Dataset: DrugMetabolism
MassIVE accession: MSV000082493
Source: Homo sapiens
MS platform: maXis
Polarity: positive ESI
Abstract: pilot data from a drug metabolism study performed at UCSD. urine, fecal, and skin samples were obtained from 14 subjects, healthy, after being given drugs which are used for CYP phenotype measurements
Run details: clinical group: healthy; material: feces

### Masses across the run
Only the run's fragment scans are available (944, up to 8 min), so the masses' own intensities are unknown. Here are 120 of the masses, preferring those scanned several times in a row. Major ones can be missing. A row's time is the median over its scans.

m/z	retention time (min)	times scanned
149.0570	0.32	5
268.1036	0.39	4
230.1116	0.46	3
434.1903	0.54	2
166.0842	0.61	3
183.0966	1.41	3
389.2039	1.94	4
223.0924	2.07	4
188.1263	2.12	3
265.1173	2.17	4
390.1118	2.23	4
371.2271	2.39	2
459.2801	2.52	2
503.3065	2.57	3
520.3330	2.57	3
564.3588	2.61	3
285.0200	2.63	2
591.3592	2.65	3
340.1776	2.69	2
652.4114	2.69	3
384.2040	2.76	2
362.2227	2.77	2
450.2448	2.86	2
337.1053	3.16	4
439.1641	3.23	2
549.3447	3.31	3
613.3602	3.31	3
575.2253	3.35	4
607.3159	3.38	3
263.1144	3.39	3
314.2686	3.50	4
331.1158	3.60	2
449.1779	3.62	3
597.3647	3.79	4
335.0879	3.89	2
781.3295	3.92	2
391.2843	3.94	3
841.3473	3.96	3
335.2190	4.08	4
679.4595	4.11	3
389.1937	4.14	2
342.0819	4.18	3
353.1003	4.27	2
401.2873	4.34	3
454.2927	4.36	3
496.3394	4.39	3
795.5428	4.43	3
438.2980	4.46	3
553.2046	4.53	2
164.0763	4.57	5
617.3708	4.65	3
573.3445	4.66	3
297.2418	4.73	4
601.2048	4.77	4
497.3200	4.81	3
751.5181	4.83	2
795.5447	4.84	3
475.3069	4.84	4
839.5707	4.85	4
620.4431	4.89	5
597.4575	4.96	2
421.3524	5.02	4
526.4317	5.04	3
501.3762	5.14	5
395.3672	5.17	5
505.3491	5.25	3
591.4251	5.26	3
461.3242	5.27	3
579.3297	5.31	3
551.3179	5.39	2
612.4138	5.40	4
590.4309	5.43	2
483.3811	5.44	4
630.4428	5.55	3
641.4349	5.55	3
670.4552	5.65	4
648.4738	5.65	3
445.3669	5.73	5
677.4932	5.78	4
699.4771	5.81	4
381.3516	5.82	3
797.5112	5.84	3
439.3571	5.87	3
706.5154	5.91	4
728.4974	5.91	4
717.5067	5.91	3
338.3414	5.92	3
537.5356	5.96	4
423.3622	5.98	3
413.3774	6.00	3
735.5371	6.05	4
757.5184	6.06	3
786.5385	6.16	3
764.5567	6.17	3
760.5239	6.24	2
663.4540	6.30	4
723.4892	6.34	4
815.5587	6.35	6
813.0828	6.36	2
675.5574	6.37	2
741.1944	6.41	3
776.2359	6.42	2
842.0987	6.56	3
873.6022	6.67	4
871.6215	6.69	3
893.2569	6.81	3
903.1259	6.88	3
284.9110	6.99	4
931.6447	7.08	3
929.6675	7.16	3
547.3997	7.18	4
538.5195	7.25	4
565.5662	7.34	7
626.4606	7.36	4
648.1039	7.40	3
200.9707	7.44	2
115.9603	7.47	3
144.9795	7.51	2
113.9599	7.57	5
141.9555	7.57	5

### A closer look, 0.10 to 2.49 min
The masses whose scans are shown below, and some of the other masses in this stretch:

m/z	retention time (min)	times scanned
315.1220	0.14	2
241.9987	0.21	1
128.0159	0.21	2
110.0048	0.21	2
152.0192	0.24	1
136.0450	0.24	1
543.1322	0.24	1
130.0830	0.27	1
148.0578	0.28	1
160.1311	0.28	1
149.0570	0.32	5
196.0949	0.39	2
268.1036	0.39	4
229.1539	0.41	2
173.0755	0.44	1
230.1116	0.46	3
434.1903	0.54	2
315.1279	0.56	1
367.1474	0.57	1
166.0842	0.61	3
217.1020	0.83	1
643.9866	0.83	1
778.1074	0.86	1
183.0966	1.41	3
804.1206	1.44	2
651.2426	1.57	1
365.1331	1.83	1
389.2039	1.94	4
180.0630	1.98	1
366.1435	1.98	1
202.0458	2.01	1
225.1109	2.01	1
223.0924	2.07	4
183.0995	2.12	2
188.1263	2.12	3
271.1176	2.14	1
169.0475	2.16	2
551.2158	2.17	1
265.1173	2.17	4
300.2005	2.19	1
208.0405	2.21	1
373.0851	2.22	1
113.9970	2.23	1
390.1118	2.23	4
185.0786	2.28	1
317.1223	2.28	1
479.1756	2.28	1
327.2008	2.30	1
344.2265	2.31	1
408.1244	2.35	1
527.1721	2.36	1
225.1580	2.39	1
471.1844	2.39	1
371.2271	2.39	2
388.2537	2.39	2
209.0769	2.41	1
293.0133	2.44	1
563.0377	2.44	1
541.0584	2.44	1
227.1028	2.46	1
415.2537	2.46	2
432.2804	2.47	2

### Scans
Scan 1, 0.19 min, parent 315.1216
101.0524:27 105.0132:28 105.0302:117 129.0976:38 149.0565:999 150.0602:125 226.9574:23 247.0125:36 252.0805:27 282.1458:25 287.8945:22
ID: Tentative composition C18H19O5+. This scan alone may not settle the call. Much of the strong signal is not assigned to this ion.

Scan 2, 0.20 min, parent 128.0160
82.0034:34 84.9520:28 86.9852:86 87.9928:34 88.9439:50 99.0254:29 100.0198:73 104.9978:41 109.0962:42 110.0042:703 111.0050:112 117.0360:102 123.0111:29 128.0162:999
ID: Tentatively Pyrithione, On1ccccc1=S (C5H5NOS, [M+H]+). Likely class: Pyridines and derivatives.
Chance of each structure for C5H5NOS [M+H]+:
  Pyrithione, On1ccccc1=S: 0.63
  not listed: 0.37
Peak formulas, by exact mass:
  100.0198 C4H6NS+ (loss of CO)
  110.0042 C5H4NS+ (loss of H2O)
  128.0162 precursor

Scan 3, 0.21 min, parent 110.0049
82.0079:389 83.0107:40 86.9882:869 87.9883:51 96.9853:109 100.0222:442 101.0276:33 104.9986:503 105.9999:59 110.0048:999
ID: Comes out with scan 2, and the two masses fit one molecule, C5H5NOS, as [M+H]+ there and [M+H-H2O]+ here. That would make the ion C5H4NS+.

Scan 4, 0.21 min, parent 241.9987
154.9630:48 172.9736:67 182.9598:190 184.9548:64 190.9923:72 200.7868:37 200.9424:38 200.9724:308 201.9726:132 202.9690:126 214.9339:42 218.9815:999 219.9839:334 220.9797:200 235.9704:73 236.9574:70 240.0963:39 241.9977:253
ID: Likely inorganic or metal-containing ion.

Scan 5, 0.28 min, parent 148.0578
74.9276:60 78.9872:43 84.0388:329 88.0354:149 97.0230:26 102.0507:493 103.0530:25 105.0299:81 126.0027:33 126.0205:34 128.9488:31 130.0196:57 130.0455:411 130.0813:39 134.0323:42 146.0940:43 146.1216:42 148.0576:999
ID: Tentative composition C3H11NNaO4+. This ion alone may not settle the call.

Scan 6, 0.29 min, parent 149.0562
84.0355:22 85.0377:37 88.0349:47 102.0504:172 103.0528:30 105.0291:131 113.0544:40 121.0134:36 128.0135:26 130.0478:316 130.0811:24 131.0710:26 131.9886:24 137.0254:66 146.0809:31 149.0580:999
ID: Tentative composition C7H10NaO2+. This scan alone may not settle the call.

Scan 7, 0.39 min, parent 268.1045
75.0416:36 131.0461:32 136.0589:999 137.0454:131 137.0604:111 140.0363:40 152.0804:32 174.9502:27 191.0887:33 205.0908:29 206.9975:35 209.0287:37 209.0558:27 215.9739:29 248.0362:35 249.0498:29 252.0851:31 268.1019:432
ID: Likely Adenosine, Nc1ncnc2c1ncn2C1OC(CO)C(O)C1O (C10H13N5O4, [M+H]+).
Chance of each structure for C10H13N5O4 [M+H]+:
  Adenosine, Nc1ncnc2c1ncn2C1OC(CO)C(O)C1O: 0.78
  not listed: 0.22
Peak formulas, by exact mass:
  136.0589 C4H10NO4+
  137.0454 C5H5N4O+
  268.1019 precursor

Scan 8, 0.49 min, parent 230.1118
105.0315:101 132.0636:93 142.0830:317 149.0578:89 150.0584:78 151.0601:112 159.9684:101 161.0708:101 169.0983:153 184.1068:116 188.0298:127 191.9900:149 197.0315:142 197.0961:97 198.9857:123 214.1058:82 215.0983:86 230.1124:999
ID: Losses from the precursor: CH2O2 to 184.1068. By mass alone: 132.0636 C5H10NO3+. No confident formula. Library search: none.

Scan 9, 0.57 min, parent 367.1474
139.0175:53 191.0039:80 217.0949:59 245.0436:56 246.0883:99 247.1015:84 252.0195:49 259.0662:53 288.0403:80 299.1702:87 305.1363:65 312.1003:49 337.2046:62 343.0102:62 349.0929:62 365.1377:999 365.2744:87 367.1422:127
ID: Composition C17H23N2O7+; not identified further. This scan alone may not settle the call.

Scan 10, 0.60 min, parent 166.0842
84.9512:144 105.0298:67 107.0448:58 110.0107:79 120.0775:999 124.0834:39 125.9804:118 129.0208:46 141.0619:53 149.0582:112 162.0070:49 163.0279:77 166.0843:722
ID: Tentative composition C9H12NO2+. This scan alone may not settle the call.

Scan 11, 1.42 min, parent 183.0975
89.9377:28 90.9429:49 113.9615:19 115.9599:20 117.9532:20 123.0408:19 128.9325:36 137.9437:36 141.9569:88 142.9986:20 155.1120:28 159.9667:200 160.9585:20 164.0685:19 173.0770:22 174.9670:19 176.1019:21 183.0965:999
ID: Likely inorganic or metal-containing ion. This scan alone may not settle the call.

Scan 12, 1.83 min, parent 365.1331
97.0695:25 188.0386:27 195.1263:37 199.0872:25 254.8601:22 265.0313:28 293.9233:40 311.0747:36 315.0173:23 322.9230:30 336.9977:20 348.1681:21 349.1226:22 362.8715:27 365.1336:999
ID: Tentative composition C20H22NaO5+. This ion alone may not settle the call.

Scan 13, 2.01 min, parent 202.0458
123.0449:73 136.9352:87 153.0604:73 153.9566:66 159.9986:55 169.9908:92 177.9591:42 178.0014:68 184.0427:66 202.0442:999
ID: Tentative composition C9H9NNaO3+. This ion alone may not settle the call.

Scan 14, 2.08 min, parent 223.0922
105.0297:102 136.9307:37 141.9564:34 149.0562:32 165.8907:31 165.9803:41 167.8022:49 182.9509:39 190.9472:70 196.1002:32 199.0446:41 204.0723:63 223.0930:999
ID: Tentative composition C10H16NaO4+. This scan alone may not settle the call.

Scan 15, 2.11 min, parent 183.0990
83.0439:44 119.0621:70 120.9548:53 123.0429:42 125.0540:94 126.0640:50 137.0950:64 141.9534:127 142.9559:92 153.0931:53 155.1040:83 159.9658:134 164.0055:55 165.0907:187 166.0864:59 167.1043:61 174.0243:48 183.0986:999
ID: Tentative composition C8H16NaO3+. This ion alone may not settle the call.

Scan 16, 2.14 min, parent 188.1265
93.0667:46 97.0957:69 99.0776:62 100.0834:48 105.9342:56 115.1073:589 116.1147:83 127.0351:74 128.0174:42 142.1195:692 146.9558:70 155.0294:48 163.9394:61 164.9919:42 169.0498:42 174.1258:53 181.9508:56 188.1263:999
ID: Composition C9H18NO3+; not identified further. This scan alone may not settle the call.

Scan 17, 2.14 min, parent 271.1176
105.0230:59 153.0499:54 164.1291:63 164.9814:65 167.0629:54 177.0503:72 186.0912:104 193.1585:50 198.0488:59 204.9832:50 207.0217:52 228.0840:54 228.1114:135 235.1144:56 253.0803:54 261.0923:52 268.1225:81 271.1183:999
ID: Tentative composition C14H15N4O2+. This scan alone may not settle the call.

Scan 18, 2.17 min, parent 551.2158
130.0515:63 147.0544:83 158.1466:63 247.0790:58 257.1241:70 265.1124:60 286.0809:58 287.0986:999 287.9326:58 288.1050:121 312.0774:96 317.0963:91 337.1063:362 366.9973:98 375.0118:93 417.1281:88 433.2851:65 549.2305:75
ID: Likely Phenylacetylglutamine, NC(=O)CCC(NC(=O)Cc1ccccc1)C(=O)O (C13H16N2O4, [2M+Na]+). Likely class: Carboxylic acids and derivatives. This ion alone may not settle the call.
Peak formulas, by exact mass:
  147.0544 C8H7N2O+
  312.0774 C10H15N3NaO7+

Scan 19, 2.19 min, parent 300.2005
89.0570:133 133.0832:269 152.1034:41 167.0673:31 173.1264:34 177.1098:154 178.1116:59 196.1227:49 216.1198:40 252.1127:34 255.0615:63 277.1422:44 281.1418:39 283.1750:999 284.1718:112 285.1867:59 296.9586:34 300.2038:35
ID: Tentative composition C12H30NO7+. This ion alone may not settle the call.
Peak formulas, by exact mass:
  216.1198 C10H18NO4+
  283.1750 C12H27O7+ (loss of NH3)
  284.1718 C11H26NO7+ (loss of CH4)
  300.2038 precursor

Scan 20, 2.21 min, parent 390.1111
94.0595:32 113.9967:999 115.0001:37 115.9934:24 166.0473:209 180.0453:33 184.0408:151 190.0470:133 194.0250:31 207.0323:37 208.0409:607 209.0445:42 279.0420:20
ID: Composition C18H20N3O5S+; not identified further.

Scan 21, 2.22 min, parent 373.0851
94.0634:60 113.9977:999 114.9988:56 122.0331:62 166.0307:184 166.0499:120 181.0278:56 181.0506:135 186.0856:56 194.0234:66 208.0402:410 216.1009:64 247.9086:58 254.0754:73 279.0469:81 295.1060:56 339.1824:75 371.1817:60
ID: Tentative composition C18H17N2O5S+. This ion alone may not settle the call.

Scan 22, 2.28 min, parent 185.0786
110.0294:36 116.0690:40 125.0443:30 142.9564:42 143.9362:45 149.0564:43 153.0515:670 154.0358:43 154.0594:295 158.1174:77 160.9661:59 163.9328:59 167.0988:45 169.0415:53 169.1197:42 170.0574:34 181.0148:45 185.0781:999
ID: Composition C9H13O4+; not identified further. This scan alone may not settle the call.

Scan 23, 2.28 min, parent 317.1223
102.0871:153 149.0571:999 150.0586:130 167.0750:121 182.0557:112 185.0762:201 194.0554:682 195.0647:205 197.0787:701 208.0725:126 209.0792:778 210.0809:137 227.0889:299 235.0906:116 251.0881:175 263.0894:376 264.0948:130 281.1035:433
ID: Composition C14H21O8+; not identified further. May be an in-source fragment.
Peak formulas, by exact mass:
  195.0647 C10H11O4+
  197.0787 C10H13O4+
  209.0792 C11H13O4+
  227.0889 C11H15O5+ (loss of C3H6O3)
  251.0881 C13H15O5+
  263.0894 C14H15O5+ (loss of 3 H2O)
  281.1035 C14H17O6+ (loss of 2 H2O)

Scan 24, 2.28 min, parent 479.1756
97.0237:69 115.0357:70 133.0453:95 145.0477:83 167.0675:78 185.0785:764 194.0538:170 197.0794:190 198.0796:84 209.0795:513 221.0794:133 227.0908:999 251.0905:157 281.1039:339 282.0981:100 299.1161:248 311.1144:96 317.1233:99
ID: [M+H]+ of C20H30O13; probably Kelampayoside A, COc1cc(OC2OC(COC3OCC(O)(CO)C3O)C(O)C(O)C2O)cc(OC)c1OC or a near isomer. Likely class: Organooxygen compounds.
Chance of each structure for C20H30O13 [M+H]+:
  Kelampayoside A, COc1cc(OC2OC(COC3OCC(O)(CO)C3O)C(O)C(O)C2O)cc(OC)c1OC: 0.24
  COc1cc(OC2OC(COC3OCC(O)C(O)C3O)C(O)C(O)C2O)cc(OC)c1OC: 0.03
  not listed: 0.73
Peak formulas, by exact mass:
  145.0477 C6H9O4+
  185.0785 C9H13O4+
  197.0794 C10H13O4+
  209.0795 C11H13O4+
  221.0794 C12H13O4+
  227.0908 C11H15O5+
  251.0905 C13H15O5+
  311.1144 C15H19O7+
  317.1233 C14H21O8+

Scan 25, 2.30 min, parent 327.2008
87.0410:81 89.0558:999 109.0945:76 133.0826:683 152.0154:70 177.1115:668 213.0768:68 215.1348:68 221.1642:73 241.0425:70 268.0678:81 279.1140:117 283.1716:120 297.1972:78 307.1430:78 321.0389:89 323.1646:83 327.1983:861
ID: Tentative composition C14H31O8+. Much of the strong signal is not assigned to this ion.

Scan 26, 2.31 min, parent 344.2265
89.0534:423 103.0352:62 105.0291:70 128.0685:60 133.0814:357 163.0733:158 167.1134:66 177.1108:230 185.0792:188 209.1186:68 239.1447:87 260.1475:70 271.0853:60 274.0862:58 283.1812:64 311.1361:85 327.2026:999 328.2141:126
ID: [M+NH4]+ of C14H30O8: heptaethylene glycol, OCCOCCOCCOCCOCCOCCOCCO. This scan alone may not settle the call.
Chance of each structure for C14H30O8 [M+NH4]+:
  heptaethylene glycol, OCCOCCOCCOCCOCCOCCOCCO: 0.90
  not listed: 0.10
Peak formulas, by exact mass:
  163.0733 C10H11O2+
  177.1108 C8H17O4+
  185.0792 C9H13O4+
  260.1475 C12H22NO5+
  327.2026 C14H31O8+ (loss of NH3)

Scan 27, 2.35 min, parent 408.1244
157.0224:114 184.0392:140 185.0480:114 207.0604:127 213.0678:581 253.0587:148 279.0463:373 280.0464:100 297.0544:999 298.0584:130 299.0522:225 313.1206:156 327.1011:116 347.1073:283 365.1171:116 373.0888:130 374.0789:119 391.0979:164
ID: Tentative composition C18H22N3O6S+. This ion alone may not settle the call.
Peak formulas, by exact mass:
  157.0224 C5H5N2O4+
  185.0480 C5H13O5S+
  207.0604 C6H11N2O6+
  253.0587 C14H9N2O3+
  279.0463 C17H11O2S+
  299.0522 C16H11O6+
  327.1011 C14H19N2O5S+ (loss of C4H3NO)
  347.1073 C17H19N2O4S+ (loss of CH3NO2)
  365.1171 C17H21N2O5S+ (loss of HNCO)
  374.0789 C17H16N3O5S+
  391.0979 C18H19N2O6S+ (loss of NH3)

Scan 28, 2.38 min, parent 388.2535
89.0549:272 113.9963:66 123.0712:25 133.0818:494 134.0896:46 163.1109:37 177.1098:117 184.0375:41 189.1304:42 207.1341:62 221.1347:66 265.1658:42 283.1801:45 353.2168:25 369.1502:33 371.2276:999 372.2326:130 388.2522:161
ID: Tentative composition C16H38NO9+. This ion alone may not settle the call.
Peak formulas, by exact mass:
  177.1098 C8H17O4+
  371.2276 C16H35O9+ (loss of NH3)
  388.2522 precursor

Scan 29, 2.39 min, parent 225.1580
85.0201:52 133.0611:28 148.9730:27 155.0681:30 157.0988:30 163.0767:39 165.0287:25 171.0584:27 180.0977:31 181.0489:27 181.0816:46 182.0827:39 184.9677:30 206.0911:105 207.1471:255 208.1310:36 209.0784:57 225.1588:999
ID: Losses from the precursor: NH3 to 208.1310, H2O to 207.1471. No confident formula. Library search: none.

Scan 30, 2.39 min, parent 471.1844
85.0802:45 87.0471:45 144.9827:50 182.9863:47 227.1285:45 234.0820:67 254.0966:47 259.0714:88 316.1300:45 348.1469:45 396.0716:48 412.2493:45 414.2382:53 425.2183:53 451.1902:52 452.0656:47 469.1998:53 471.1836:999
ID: Tentative composition C20H32NaO11+. This spectrum alone may not be enough to confirm it.

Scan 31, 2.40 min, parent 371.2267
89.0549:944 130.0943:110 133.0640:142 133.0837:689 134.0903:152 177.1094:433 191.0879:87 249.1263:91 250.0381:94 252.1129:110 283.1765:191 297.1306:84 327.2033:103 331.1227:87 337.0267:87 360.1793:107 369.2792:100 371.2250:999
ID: Tentative composition C16H35O9+.

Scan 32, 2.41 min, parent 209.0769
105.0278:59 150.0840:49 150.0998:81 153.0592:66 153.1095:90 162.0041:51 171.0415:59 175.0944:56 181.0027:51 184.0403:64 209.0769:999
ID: Tentative composition C9H14NaO4+. This scan alone may not settle the call.

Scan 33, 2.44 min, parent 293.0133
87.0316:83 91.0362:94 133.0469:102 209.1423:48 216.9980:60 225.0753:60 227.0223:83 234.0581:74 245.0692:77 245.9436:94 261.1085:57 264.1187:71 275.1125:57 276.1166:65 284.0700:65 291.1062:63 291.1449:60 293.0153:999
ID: Composition C9H10N4NaO2S2+; not identified further. This ion alone may not settle the call.

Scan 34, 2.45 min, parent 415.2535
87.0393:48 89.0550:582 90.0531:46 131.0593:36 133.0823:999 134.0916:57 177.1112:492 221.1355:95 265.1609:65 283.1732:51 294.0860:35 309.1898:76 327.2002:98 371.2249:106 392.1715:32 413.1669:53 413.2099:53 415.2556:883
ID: Composition C18H39O10+; not identified further. This scan alone may not settle the call. Much of the strong signal is not assigned to this ion.

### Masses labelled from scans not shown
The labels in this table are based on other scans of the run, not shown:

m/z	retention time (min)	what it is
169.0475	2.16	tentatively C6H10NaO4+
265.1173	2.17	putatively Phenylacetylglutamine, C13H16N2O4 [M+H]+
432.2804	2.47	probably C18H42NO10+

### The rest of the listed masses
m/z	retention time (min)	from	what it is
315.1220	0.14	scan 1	tentatively C18H19O5+ (the spectrum may be mixed)
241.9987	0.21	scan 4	probably an inorganic or metal-containing ion
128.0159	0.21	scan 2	tentatively Pyrithione, C5H5NOS [M+H]+
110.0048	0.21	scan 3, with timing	probably [M+H-H2O]+ of the molecule that gives 128.0159 (tentatively Pyrithione)
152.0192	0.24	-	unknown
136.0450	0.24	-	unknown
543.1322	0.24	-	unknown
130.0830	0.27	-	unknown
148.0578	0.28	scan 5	tentatively C3H11NNaO4+
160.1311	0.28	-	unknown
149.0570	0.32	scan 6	tentatively C7H10NaO2+
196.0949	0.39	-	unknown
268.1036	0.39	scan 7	likely Adenosine, C10H13N5O4 [M+H]+
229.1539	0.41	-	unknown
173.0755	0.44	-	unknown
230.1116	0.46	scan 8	unknown
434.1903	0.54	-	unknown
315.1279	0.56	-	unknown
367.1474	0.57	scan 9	probably C17H23N2O7+
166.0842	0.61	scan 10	tentatively C9H12NO2+
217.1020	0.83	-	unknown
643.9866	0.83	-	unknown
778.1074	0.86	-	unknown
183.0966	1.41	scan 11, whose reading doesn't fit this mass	unknown
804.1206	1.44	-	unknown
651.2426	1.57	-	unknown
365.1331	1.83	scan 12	tentatively C20H22NaO5+
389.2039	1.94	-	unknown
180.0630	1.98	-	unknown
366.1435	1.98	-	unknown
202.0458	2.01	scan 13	tentatively C9H9NNaO3+
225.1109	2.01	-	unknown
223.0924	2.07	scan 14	tentatively C10H16NaO4+
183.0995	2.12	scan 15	tentatively C8H16NaO3+
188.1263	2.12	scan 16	probably C9H18NO3+
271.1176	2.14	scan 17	tentatively C14H15N4O2+
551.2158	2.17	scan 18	likely Phenylacetylglutamine, C13H16N2O4 [2M+Na]+
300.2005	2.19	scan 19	tentatively C12H30NO7+
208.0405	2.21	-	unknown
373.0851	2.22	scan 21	tentatively C18H17N2O5S+
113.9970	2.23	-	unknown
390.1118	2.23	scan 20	probably C18H20N3O5S+
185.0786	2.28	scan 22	probably C9H13O4+
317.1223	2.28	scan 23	C14H21O8+
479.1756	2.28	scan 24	likely Kelampayoside A or an isomer, C20H30O13 [M+H]+
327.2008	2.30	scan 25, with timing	probably [M+H]+ of the molecule that gives 344.2265 (likely heptaethylene glycol), usually a lab contaminant
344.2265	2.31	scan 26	likely heptaethylene glycol, C14H30O8 [M+NH4]+, usually a lab contaminant
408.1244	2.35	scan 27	tentatively C18H22N3O6S+
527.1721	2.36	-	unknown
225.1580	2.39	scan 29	unknown
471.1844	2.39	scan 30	tentatively C20H32NaO11+
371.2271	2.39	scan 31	tentatively C16H35O9+, in a PEG-type series, so probably a contaminant
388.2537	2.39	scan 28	tentatively C16H38NO9+
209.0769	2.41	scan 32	tentatively C9H14NaO4+
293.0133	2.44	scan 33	probably C9H10N4NaO2S2+
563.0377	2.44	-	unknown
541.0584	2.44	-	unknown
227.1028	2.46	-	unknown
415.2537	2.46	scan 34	probably C18H39O10+ (the spectrum may be mixed), in a PEG-type series, so probably a contaminant

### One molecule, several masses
- At 0.21 min, 2 masses probably come from one molecule, tentatively Pyrithione (C5H5NOS): 128.0159 [M+H]+ and 110.0048 [M+H-H2O]+.
- At 2.31 min, 2 masses probably come from one molecule, likely heptaethylene glycol (C14H30O8), usually a lab contaminant: 344.2265 [M+NH4]+ and 327.2008 [M+H]+.